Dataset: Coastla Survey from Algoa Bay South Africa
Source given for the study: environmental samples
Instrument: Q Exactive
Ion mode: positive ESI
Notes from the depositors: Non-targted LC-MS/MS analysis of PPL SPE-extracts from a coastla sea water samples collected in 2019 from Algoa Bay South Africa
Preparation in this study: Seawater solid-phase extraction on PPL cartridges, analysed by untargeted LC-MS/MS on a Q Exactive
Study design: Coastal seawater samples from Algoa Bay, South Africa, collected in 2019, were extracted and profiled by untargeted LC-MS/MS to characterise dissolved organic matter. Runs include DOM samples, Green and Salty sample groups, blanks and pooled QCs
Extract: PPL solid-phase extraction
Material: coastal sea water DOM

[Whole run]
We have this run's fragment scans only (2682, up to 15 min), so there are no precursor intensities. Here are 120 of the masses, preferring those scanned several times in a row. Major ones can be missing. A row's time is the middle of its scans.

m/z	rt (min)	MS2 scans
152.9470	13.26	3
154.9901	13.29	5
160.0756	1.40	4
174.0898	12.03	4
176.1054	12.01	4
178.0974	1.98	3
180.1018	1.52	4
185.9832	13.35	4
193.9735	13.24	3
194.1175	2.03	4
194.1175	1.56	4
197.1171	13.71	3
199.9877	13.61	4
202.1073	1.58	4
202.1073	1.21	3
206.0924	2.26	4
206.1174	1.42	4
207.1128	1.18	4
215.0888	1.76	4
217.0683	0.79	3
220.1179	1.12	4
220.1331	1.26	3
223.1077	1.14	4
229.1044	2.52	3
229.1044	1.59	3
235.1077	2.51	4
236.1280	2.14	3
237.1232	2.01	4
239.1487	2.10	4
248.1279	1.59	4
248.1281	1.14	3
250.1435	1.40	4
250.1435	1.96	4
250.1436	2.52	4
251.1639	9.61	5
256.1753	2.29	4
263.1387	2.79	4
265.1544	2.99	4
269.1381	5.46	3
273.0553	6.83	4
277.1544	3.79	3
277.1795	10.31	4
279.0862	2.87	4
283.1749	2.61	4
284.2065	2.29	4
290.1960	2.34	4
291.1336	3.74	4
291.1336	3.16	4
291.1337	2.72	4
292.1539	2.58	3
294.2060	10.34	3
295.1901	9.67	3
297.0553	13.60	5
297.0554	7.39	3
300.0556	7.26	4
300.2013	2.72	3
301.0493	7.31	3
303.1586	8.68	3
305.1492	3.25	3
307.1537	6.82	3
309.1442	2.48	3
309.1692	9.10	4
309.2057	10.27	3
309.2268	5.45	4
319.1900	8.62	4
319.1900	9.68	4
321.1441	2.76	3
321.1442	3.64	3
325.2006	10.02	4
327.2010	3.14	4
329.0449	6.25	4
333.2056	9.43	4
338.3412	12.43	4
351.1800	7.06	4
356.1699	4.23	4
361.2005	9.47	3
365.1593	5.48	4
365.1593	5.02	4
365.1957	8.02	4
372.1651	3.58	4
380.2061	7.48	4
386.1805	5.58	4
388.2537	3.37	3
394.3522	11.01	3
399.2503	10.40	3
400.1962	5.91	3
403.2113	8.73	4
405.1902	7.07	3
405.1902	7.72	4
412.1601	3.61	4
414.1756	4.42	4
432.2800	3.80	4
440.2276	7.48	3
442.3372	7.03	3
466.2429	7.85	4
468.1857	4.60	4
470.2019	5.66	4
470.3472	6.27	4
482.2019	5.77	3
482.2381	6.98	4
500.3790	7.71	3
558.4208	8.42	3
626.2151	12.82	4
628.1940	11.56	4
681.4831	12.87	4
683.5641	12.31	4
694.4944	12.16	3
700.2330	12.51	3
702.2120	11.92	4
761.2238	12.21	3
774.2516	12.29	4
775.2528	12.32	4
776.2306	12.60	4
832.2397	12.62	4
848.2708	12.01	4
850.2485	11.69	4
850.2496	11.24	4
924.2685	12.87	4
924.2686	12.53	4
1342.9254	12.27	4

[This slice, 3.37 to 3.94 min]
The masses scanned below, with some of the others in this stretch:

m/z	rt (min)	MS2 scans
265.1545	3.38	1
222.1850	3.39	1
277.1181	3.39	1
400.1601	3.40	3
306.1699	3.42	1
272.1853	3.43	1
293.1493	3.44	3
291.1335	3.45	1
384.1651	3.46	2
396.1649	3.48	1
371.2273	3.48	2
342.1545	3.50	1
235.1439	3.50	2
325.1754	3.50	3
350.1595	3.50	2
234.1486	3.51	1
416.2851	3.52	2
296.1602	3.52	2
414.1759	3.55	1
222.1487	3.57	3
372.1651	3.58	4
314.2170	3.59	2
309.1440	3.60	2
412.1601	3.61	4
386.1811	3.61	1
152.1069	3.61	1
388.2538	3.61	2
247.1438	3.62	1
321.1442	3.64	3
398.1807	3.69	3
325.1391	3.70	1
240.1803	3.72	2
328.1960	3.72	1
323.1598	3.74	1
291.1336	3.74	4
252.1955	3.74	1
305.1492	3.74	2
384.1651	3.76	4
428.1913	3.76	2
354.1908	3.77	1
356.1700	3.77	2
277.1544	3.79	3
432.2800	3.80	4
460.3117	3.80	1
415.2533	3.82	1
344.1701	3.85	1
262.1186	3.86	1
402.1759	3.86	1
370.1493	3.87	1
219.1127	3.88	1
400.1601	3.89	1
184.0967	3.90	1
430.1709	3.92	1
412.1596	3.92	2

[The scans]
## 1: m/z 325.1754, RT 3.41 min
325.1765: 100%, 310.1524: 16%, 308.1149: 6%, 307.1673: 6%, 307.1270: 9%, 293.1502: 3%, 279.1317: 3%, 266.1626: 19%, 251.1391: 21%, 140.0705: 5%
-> Best ion formula, uncertain: C16H25N2O5+.
Fragment ions: m/z 325.1765 precursor | m/z 310.1524 C15H22N2O5+• | m/z 293.1502 C15H21N2O4+ (CH4O lost) | m/z 266.1626 C14H22N2O3+• | m/z 251.1391 C13H19N2O3+ (C3H6O2 lost) | m/z 140.0705 C7H10NO2+ (C9H15NO3 lost)

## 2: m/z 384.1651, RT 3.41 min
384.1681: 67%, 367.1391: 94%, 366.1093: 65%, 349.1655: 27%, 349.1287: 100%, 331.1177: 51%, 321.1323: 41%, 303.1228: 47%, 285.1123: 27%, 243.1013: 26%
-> Precursor loses NH3 to 367.1391, H2O + NH3 to 349.1287. No confident formula. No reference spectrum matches.

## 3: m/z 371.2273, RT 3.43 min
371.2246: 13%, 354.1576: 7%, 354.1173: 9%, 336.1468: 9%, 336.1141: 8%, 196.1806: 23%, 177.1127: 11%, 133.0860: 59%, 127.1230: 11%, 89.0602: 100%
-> Best ion formula, uncertain: C16H35O9+.
Fragment ions: m/z 371.2246 precursor | m/z 177.1127 C8H17O4+ (C8H18O5 lost) | m/z 89.0602 C4H9O2+

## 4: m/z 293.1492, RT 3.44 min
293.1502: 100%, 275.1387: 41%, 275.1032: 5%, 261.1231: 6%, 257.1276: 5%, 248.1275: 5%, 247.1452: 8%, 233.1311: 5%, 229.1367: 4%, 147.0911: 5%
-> Composition C15H21N2O4+; not identified further.
Fragment ions: m/z 293.1502 precursor | m/z 275.1387 C15H19N2O3+ (H2O lost) | m/z 261.1231 C14H17N2O3+ (CH4O lost) | m/z 248.1275 C14H18NO3+ (CH3NO lost) | m/z 247.1452 C14H19N2O2+ (CH2O2 lost) | m/z 147.0911 C9H11N2+ (C6H10O4 lost)

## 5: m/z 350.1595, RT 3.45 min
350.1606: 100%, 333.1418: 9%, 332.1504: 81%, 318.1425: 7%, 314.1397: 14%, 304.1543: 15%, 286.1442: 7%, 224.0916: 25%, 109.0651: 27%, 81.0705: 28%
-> Composition C18H24NO6+; not identified further.
Fragment ions: m/z 350.1606 precursor | m/z 332.1504 C18H22NO5+ (H2O lost) | m/z 314.1397 C18H20NO4+ (2 H2O lost) | m/z 304.1543 C17H22NO4+ (CH2O2 lost) | m/z 286.1442 C17H20NO3+ (CH2O2 + H2O lost) | m/z 224.0916 C11H14NO4+ (C7H10O2 lost) | m/z 109.0651 C7H9O+ | m/z 81.0705 C6H9+

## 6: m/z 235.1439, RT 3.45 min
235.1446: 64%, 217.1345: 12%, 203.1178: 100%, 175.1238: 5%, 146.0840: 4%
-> Likely formula C13H18N2O2 ([M+H]+, ion C13H19N2O2+).
Fragment ions: m/z 235.1446 precursor | m/z 217.1345 C13H17N2O+ (H2O lost) | m/z 203.1178 C12H15N2O+ (CH4O lost) | m/z 175.1238 C11H15N2+ (C2H4O2 lost)

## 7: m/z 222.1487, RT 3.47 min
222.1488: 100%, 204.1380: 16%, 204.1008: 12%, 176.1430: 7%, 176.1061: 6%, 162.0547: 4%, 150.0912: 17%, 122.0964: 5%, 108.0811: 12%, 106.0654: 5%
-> Composition C13H20NO2+; not identified further.
Fragment ions: m/z 222.1488 precursor | m/z 204.1380 C13H18NO+ (H2O lost) | m/z 176.1430 C12H18N+ (CH2O2 lost) | m/z 150.0912 C9H12NO+ (C4H8O lost) | m/z 122.0964 C8H12N+ (C5H8O2 lost) | m/z 108.0811 C7H10N+ (C6H10O2 lost) | m/z 106.0654 C7H8N+ (C6H12O2 lost)

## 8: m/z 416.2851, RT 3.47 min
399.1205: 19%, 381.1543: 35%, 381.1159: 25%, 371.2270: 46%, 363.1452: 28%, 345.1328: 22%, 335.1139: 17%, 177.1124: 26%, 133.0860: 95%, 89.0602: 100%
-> Likely formula C18H38O9 ([M+NH4]+, ion C18H42NO9+).
Fragment ions: m/z 371.2270 C16H35O9+ (C2H7N lost) | m/z 177.1124 C8H17O4+ | m/z 89.0602 C4H9O2+

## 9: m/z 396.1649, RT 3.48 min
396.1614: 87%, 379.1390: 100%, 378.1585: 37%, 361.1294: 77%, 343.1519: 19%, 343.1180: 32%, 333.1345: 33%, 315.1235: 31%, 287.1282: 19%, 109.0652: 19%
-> Precursor loses NH3 to 379.1390, H2O + NH3 to 361.1294. By mass alone: 109.0652 C7H9O+. No confident formula. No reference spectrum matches.

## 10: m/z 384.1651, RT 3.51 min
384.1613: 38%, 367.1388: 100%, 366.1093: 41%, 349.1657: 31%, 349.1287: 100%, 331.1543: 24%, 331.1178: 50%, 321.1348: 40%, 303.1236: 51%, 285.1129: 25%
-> Composition C18H26NO8+; not identified further.
Fragment ions: m/z 384.1613 precursor | m/z 367.1388 C18H23O8+ (NH3 lost) | m/z 349.1287 C18H21O7+ (H2O + NH3 lost) | m/z 331.1178 C18H19O6+ (2 H2O + NH3 lost) | m/z 303.1236 C17H19O5+ | m/z 285.1129 C17H17O4+

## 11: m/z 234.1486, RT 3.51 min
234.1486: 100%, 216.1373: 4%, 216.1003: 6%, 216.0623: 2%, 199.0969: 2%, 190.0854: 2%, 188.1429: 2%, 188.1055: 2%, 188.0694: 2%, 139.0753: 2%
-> Best ion formula, uncertain: C14H20NO2+.

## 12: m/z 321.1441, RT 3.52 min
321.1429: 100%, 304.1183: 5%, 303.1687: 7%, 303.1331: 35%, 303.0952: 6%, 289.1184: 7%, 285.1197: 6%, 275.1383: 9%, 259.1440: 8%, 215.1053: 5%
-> Composition C16H21N2O5+; not identified further. A better scan would help confirm this.

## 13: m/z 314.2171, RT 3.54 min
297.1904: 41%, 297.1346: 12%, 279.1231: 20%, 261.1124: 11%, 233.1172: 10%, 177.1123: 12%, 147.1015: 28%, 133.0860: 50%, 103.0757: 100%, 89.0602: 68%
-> Likely formula C13H28O7 ([M+NH4]+, ion C13H32NO7+).
Fragment ions: m/z 297.1904 C13H29O7+ (NH3 lost) | m/z 147.1015 C7H15O3+ | m/z 103.0757 C5H11O2+ | m/z 89.0602 C4H9O2+
Ranked candidates for C13H28O7 [M+NH4]+: hexaethylene glycol monomethyl ether, COCCOCCOCCOCCOCCOCCO 46% | other 54%

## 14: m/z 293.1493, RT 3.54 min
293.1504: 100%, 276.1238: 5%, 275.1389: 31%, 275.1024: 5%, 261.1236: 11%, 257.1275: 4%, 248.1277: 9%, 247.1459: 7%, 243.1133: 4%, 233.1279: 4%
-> Composition C15H21N2O4+; not identified further.
Fragment ions: m/z 293.1504 precursor | m/z 276.1238 C15H18NO4+ (NH3 lost) | m/z 275.1389 C15H19N2O3+ (H2O lost) | m/z 261.1236 C14H17N2O3+ (CH4O lost) | m/z 248.1277 C14H18NO3+ (CH3NO lost) | m/z 243.1133 C14H15N2O2+ | m/z 233.1279 C13H17N2O2+ (C2H4O2 lost)

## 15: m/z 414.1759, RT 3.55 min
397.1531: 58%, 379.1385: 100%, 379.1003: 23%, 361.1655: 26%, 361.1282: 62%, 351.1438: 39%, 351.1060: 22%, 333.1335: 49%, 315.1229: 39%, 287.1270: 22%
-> Likely formula C19H24O9 ([M+NH4]+, ion C19H28NO9+).
Fragment ions: m/z 379.1385 C19H23O8+ (H2O + NH3 lost) | m/z 361.1282 C19H21O7+ (2 H2O + NH3 lost) | m/z 351.1438 C18H23O7+ (CH5NO2 lost) | m/z 333.1335 C18H21O6+ | m/z 315.1229 C18H19O5+

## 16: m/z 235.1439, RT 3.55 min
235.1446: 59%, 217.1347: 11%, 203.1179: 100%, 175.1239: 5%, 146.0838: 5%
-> Likely formula C13H18N2O2 ([M+H]+, ion C13H19N2O2+).
Fragment ions: m/z 235.1446 precursor | m/z 217.1347 C13H17N2O+ (H2O lost) | m/z 203.1179 C12H15N2O+ (CH4O lost) | m/z 175.1239 C11H15N2+ (C2H4O2 lost)

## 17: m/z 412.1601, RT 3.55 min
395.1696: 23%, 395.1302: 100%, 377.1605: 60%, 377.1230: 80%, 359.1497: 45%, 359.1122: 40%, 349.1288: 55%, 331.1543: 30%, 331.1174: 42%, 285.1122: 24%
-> Likely formula C19H22O9 ([M+NH4]+, ion C19H26NO9+).
Fragment ions: m/z 377.1230 C19H21O8+ (H2O + NH3 lost) | m/z 359.1122 C19H19O7+ (2 H2O + NH3 lost) | m/z 349.1288 C18H21O7+ (CH5NO2 lost) | m/z 331.1174 C18H19O6+ | m/z 285.1122 C17H17O4+

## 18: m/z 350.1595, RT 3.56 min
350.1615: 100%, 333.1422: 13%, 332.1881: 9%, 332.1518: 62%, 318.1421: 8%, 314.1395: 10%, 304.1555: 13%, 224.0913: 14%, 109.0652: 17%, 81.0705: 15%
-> Best ion formula, uncertain: C18H24NO6+. Another ion of the same compound would help confirm this.

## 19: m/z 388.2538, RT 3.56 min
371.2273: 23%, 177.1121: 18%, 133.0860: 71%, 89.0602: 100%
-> Octaethylene glycol, OCCOCCOCCOCCOCCOCCOCCOCCO; C16H34O9, [M+NH4]+. No standard was run.
Fragment ions: m/z 371.2273 C16H35O9+ (NH3 lost) | m/z 177.1121 C8H17O4+ (*CCOCCOCCOCCO) | m/z 89.0602 C4H9O2+ (*CCOCCO)
Ranked candidates for C16H34O9 [M+NH4]+: Octaethylene glycol, OCCOCCOCCOCCOCCOCCOCCOCCO 91% | other 9%

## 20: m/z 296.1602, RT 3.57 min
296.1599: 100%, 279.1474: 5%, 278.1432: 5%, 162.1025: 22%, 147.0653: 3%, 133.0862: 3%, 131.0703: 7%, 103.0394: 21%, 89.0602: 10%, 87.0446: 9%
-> Likely formula C14H21N3O4 ([M+H]+, ion C14H22N3O4+). A better scan would help confirm this.
Fragment ions: m/z 296.1599 precursor | m/z 162.1025 C9H12N3+ (C5H10O4 lost) | m/z 147.0653 C6H11O4+ (C8H11N3 lost) | m/z 131.0703 C6H11O3+ (C8H11N3O lost) | m/z 103.0394 C4H7O3+ (C10H15N3O lost) | m/z 87.0446 C4H7O2+
Ranked candidates for C14H21N3O4 [M+H]+: Cc1cc2nc(N)n(CC(O)C(O)C(O)CO)c2cc1C (in silico) 16% | other 84%

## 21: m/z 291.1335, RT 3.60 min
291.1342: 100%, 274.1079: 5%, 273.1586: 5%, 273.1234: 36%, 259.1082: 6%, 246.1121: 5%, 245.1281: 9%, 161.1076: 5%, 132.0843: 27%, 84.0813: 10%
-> Composition C15H19N2O4+; not identified further.
Fragment ions: m/z 291.1342 precursor | m/z 274.1079 C15H16NO4+ (NH3 lost) | m/z 273.1234 C15H17N2O3+ (H2O lost) | m/z 259.1082 C14H15N2O3+ (CH4O lost) | m/z 246.1121 C14H16NO3+ (CH3NO lost) | m/z 245.1281 C14H17N2O2+ (CH2O2 lost) | m/z 84.0813 C5H10N+

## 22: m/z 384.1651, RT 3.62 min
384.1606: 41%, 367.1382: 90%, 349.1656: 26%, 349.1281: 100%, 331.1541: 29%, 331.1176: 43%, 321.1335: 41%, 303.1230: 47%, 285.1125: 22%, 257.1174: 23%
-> Likely formula C18H22O8 ([M+NH4]+, ion C18H26NO8+).
Fragment ions: m/z 367.1382 C18H23O8+ (NH3 lost) | m/z 349.1281 C18H21O7+ (H2O + NH3 lost) | m/z 331.1176 C18H19O6+ (2 H2O + NH3 lost) | m/z 321.1335 C17H21O6+ (CH5NO2 lost) | m/z 303.1230 C17H19O5+ | m/z 285.1125 C17H17O4+ | m/z 257.1174 C16H17O3+

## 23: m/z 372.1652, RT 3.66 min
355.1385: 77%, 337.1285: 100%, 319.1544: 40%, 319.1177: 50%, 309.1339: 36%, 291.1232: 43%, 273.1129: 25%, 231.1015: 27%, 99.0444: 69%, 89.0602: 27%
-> Likely formula C17H22O8 ([M+NH4]+, ion C17H26NO8+).
Fragment ions: m/z 355.1385 C17H23O8+ (NH3 lost) | m/z 337.1285 C17H21O7+ (H2O + NH3 lost) | m/z 319.1177 C17H19O6+ (2 H2O + NH3 lost) | m/z 309.1339 C16H21O6+ (CH5NO2 lost) | m/z 291.1232 C16H19O5+ | m/z 273.1129 C16H17O4+ | m/z 231.1015 C14H15O3+ | m/z 99.0444 C5H7O2+ | m/z 89.0602 C4H9O2+

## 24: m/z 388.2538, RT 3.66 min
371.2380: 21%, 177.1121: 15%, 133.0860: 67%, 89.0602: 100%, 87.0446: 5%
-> Octaethylene glycol, OCCOCCOCCOCCOCCOCCOCCOCCO or a close isomer (C16H34O9, [M+NH4]+).
Fragment ions: m/z 177.1121 C8H17O4+ | m/z 89.0602 C4H9O2+ | m/z 87.0446 C4H7O2+
Ranked candidates for C16H34O9 [M+NH4]+: Octaethylene glycol, OCCOCCOCCOCCOCCOCCOCCOCCO 45% | other 55%

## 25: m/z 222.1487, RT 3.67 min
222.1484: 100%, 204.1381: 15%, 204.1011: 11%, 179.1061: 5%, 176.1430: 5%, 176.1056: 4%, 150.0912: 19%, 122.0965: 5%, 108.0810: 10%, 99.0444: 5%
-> Composition C13H20NO2+; not identified further.
Fragment ions: m/z 222.1484 precursor | m/z 204.1381 C13H18NO+ (H2O lost) | m/z 179.1061 C11H15O2+ (C2H5N lost) | m/z 176.1430 C12H18N+ (CH2O2 lost) | m/z 150.0912 C9H12NO+ (C4H8O lost) | m/z 122.0965 C8H12N+ (C5H8O2 lost) | m/z 108.0810 C7H10N+ (C6H10O2 lost) | m/z 99.0444 C5H7O2+ (C8H13N lost)

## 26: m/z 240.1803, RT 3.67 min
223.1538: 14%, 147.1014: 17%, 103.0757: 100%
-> Tetraglyme, COCCOCCOCCOCCOC; C10H22O5, [M+NH4]+. No standard was run. Class: Organooxygen compounds.
Fragment ions: m/z 223.1538 C10H23O5+ (NH3 lost) | m/z 147.1014 C7H15O3+ (*CCOCCOCCOC) | m/z 103.0757 C5H11O2+ (*CCOCCOC)
Ranked candidates for C10H22O5 [M+NH4]+: Tetraglyme, COCCOCCOCCOCCOC 97% | other 3%

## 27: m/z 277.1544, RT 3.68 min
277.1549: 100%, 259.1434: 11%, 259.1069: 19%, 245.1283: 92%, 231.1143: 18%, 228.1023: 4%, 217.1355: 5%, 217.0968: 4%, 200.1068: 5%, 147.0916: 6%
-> Best ion formula, uncertain: C15H21N2O3+.
Fragment ions: m/z 277.1549 precursor | m/z 259.1434 C15H19N2O2+ (H2O lost) | m/z 245.1283 C14H17N2O2+ (CH4O lost) | m/z 228.1023 C14H14NO2+ | m/z 217.0968 C12H13N2O2+ (C3H8O lost) | m/z 200.1068 C13H14NO+ (C2H7NO2 lost) | m/z 147.0916 C9H11N2+ (C6H10O3 lost)
Ranked candidates for C15H20N2O3 [M+H]+: COC12ONC(c3ccccc3O)C1N1CCC2CC1 17% | other 83%

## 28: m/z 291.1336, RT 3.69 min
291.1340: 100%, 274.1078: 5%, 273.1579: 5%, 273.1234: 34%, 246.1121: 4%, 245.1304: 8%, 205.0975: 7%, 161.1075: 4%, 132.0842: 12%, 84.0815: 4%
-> Composition C15H19N2O4+; not identified further.
Fragment ions: m/z 291.1340 precursor | m/z 274.1078 C15H16NO4+ (NH3 lost) | m/z 273.1234 C15H17N2O3+ (H2O lost) | m/z 246.1121 C14H16NO3+ (CH3NO lost) | m/z 205.0975 C11H13N2O2+ (C4H6O2 lost) | m/z 84.0815 C5H10N+

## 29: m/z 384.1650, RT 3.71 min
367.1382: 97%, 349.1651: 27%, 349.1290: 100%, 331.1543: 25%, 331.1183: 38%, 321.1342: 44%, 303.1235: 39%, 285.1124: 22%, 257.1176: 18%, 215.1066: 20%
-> Composition C18H26NO8+; not identified further.
Fragment ions: m/z 367.1382 C18H23O8+ (NH3 lost) | m/z 349.1290 C18H21O7+ (H2O + NH3 lost) | m/z 331.1183 C18H19O6+ (2 H2O + NH3 lost) | m/z 321.1342 C17H21O6+ (CH5NO2 lost) | m/z 303.1235 C17H19O5+ | m/z 285.1124 C17H17O4+ | m/z 257.1176 C16H17O3+ | m/z 215.1066 C14H15O2+ (C4H11NO6 lost)

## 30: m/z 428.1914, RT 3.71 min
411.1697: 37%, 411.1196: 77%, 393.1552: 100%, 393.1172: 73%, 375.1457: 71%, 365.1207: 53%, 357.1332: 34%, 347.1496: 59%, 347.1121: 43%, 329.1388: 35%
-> Likely formula C20H26O9 ([M+NH4]+, ion C20H30NO9+).
Fragment ions: m/z 393.1552 C20H25O8+ (H2O + NH3 lost) | m/z 357.1332 C20H21O6+ | m/z 347.1496 C19H23O6+ | m/z 347.1121 C18H19O7+ | m/z 329.1388 C19H21O5+

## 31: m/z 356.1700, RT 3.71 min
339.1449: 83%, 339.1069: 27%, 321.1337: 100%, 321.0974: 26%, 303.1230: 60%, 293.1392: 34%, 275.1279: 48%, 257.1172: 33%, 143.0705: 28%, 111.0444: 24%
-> Likely formula C17H22O7 ([M+NH4]+, ion C17H26NO7+).
Fragment ions: m/z 339.1449 C17H23O7+ (NH3 lost) | m/z 321.1337 C17H21O6+ (H2O + NH3 lost) | m/z 303.1230 C17H19O5+ (2 H2O + NH3 lost) | m/z 293.1392 C16H21O5+ (CH5NO2 lost) | m/z 275.1279 C16H19O4+ | m/z 257.1172 C16H17O3+ | m/z 143.0705 C7H11O3+ | m/z 111.0444 C6H7O2+

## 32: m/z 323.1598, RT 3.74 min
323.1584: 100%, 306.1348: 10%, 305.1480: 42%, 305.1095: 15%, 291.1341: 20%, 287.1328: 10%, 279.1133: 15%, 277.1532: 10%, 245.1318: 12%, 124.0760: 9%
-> Precursor loses NH3 to 306.1348, CH4O to 291.1341. By mass alone: 124.0760 C7H10NO+. No confident formula. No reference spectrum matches.

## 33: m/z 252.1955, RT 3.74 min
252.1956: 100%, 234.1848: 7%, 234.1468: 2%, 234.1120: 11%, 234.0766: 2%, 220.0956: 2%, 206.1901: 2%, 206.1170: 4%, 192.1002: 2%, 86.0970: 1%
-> Composition C15H26NO2+; not identified further.

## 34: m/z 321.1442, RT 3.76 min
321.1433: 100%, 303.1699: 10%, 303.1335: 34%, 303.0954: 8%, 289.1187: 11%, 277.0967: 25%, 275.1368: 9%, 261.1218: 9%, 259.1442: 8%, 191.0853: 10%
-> Composition C16H21N2O5+; not identified further.
Fragment ions: m/z 321.1433 precursor | m/z 303.1335 C16H19N2O4+ (H2O lost) | m/z 289.1187 C15H17N2O4+ (CH4O lost) | m/z 259.1442 C15H19N2O2+ (CH2O3 lost) | m/z 191.0853 C15H11+

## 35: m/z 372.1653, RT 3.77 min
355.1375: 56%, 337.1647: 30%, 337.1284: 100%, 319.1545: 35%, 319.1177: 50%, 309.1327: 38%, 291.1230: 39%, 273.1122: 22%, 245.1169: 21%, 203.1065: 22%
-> Likely formula C17H22O8 ([M+NH4]+, ion C17H26NO8+).
Fragment ions: m/z 337.1284 C17H21O7+ (H2O + NH3 lost) | m/z 319.1177 C17H19O6+ (2 H2O + NH3 lost) | m/z 309.1327 C16H21O6+ (CH5NO2 lost) | m/z 291.1230 C16H19O5+ | m/z 273.1122 C16H17O4+ | m/z 245.1169 C15H17O3+ | m/z 203.1065 C13H15O2+ (C4H11NO6 lost)

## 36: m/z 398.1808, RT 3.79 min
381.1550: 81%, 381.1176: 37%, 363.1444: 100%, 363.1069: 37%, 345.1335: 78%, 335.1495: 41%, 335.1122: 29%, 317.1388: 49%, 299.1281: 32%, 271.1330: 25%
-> Likely formula C19H24O8 ([M+NH4]+, ion C19H28NO8+).
Fragment ions: m/z 381.1550 C19H25O8+ (NH3 lost) | m/z 363.1444 C19H23O7+ (H2O + NH3 lost) | m/z 345.1335 C19H21O6+ (2 H2O + NH3 lost) | m/z 335.1495 C18H23O6+ (CH5NO2 lost) | m/z 335.1122 C17H19O7+ | m/z 317.1388 C18H21O5+ | m/z 299.1281 C18H19O4+ | m/z 271.1330 C17H19O3+

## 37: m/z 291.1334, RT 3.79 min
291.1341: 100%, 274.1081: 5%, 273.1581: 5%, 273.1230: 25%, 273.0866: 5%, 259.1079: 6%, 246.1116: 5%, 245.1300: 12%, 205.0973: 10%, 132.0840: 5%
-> Composition C15H19N2O4+; not identified further.
Fragment ions: m/z 291.1341 precursor | m/z 274.1081 C15H16NO4+ (NH3 lost) | m/z 273.1230 C15H17N2O3+ (H2O lost) | m/z 259.1079 C14H15N2O3+ (CH4O lost) | m/z 205.0973 C11H13N2O2+ (C4H6O2 lost)

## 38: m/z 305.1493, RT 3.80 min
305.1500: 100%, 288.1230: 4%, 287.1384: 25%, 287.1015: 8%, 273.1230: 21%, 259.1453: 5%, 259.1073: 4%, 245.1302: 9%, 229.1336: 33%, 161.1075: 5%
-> Composition C16H21N2O4+; not identified further.
Fragment ions: m/z 305.1500 precursor | m/z 288.1230 C16H18NO4+ (NH3 lost) | m/z 287.1384 C16H19N2O3+ (H2O lost) | m/z 273.1230 C15H17N2O3+ (CH4O lost) | m/z 259.1453 C15H19N2O2+ (CH2O2 lost) | m/z 259.1073 C14H15N2O3+ (C2H6O lost) | m/z 229.1336 C14H17N2O+ (C2H4O3 lost)

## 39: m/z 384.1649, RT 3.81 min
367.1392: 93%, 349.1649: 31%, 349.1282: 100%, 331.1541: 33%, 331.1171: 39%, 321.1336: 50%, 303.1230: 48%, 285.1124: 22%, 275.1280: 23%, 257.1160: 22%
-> Likely formula C18H22O8 ([M+NH4]+, ion C18H26NO8+).
Fragment ions: m/z 367.1392 C18H23O8+ (NH3 lost) | m/z 349.1282 C18H21O7+ (H2O + NH3 lost) | m/z 331.1171 C18H19O6+ (2 H2O + NH3 lost) | m/z 321.1336 C17H21O6+ (CH5NO2 lost) | m/z 303.1230 C17H19O5+ | m/z 285.1124 C17H17O4+ | m/z 275.1280 C16H19O4+ (C2H7NO4 lost)

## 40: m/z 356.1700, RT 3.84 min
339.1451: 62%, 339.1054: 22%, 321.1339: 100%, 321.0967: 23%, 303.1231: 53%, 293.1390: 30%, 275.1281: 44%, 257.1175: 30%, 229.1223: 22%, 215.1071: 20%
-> Composition C17H26NO7+; not identified further.
Fragment ions: m/z 339.1451 C17H23O7+ (NH3 lost) | m/z 321.1339 C17H21O6+ (H2O + NH3 lost) | m/z 303.1231 C17H19O5+ (2 H2O + NH3 lost) | m/z 293.1390 C16H21O5+ (CH5NO2 lost) | m/z 275.1281 C16H19O4+ | m/z 257.1175 C16H17O3+ | m/z 229.1223 C15H17O2+ | m/z 215.1071 C14H15O2+

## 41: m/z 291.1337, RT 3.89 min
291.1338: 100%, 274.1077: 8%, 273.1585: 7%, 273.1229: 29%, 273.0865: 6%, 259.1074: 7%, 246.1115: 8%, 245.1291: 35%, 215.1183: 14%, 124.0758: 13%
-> Composition C15H19N2O4+; not identified further.
Fragment ions: m/z 291.1338 precursor | m/z 274.1077 C15H16NO4+ (NH3 lost) | m/z 273.1229 C15H17N2O3+ (H2O lost) | m/z 259.1074 C14H15N2O3+ (CH4O lost) | m/z 245.1291 C14H17N2O2+ (CH2O2 lost) | m/z 215.1183 C13H15N2O+ (C2H4O3 lost) | m/z 124.0758 C7H10NO+ (C8H9NO3 lost)

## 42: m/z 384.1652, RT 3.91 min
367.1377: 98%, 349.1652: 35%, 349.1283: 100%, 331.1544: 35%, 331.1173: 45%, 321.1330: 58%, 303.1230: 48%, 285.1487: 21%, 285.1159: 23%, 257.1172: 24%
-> Likely formula C18H22O8 ([M+NH4]+, ion C18H26NO8+).
Fragment ions: m/z 349.1283 C18H21O7+ (H2O + NH3 lost) | m/z 331.1173 C18H19O6+ (2 H2O + NH3 lost) | m/z 321.1330 C17H21O6+ (CH5NO2 lost) | m/z 303.1230 C17H19O5+ | m/z 257.1172 C16H17O3+

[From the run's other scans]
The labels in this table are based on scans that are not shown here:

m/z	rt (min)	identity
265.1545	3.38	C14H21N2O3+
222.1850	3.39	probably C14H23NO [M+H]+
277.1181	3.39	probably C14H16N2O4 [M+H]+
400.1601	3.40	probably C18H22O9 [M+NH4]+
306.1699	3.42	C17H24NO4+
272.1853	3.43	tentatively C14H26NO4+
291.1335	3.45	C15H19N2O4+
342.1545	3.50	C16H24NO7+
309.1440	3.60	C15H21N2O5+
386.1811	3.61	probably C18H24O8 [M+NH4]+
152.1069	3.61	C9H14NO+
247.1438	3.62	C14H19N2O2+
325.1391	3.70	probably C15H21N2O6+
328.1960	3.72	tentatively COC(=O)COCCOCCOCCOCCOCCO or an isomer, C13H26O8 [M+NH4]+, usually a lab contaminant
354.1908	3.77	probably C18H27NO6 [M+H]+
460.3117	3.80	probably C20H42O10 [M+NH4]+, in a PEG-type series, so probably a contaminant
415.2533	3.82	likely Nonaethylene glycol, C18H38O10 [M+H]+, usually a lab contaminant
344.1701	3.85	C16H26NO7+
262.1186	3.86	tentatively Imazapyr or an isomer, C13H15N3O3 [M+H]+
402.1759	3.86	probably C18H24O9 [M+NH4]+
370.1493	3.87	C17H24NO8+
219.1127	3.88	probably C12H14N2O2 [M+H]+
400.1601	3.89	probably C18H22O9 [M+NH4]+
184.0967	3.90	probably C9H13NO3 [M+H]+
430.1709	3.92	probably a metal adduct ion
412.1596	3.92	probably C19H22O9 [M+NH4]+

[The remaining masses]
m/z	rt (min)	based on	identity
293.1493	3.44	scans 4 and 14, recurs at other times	C15H21N2O4+ (perhaps background, or a peak's tail)
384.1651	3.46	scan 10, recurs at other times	C18H26NO8+ (perhaps background, or a peak's tail)
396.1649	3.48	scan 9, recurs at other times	no label (perhaps background, or a peak's tail)
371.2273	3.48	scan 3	tentatively C16H35O9+, in a PEG-type series, so probably a contaminant
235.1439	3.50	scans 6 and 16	probably C13H18N2O2 [M+H]+
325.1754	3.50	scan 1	tentatively C16H25N2O5+
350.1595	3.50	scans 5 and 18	C18H24NO6+
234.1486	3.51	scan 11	tentatively C14H20NO2+
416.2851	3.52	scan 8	probably C18H38O9 [M+NH4]+, in a PEG-type series, so probably a contaminant
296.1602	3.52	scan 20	probably C14H21N3O4 [M+H]+
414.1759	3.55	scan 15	probably C19H24O9 [M+NH4]+
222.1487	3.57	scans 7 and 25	C13H20NO2+
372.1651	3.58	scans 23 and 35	probably C17H22O8 [M+NH4]+
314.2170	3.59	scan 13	probably C13H28O7 [M+NH4]+
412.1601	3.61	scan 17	probably C19H22O9 [M+NH4]+
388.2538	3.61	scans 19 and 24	Octaethylene glycol, C16H34O9 [M+NH4]+, usually a lab contaminant
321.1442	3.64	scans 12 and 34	probably C16H21N2O5+
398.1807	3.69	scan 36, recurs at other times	probably C19H24O8 [M+NH4]+ (perhaps background, or a peak's tail)
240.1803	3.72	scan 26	Tetraglyme, C10H22O5 [M+NH4]+, usually a lab contaminant
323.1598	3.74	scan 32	no label
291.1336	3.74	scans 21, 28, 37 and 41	C15H19N2O4+
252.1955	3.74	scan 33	probably C15H26NO2+
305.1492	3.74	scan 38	C16H21N2O4+
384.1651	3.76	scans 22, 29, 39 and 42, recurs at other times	probably C18H22O8 [M+NH4]+ (perhaps background, or a peak's tail)
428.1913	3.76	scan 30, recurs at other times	probably C20H26O9 [M+NH4]+ (perhaps background, or a peak's tail)
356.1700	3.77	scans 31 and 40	probably C17H22O7 [M+NH4]+
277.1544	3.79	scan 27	tentatively C15H21N2O3+
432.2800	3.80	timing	probably [M+NH4]+ of the molecule that gives 415.2533 (likely Nonaethylene glycol), usually a lab contaminant

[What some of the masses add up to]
- At 3.82 min, 2 masses probably come from one molecule, likely Nonaethylene glycol (C18H38O10), usually a lab contaminant: 415.2533 [M+H]+ and 432.2800 [M+NH4]+.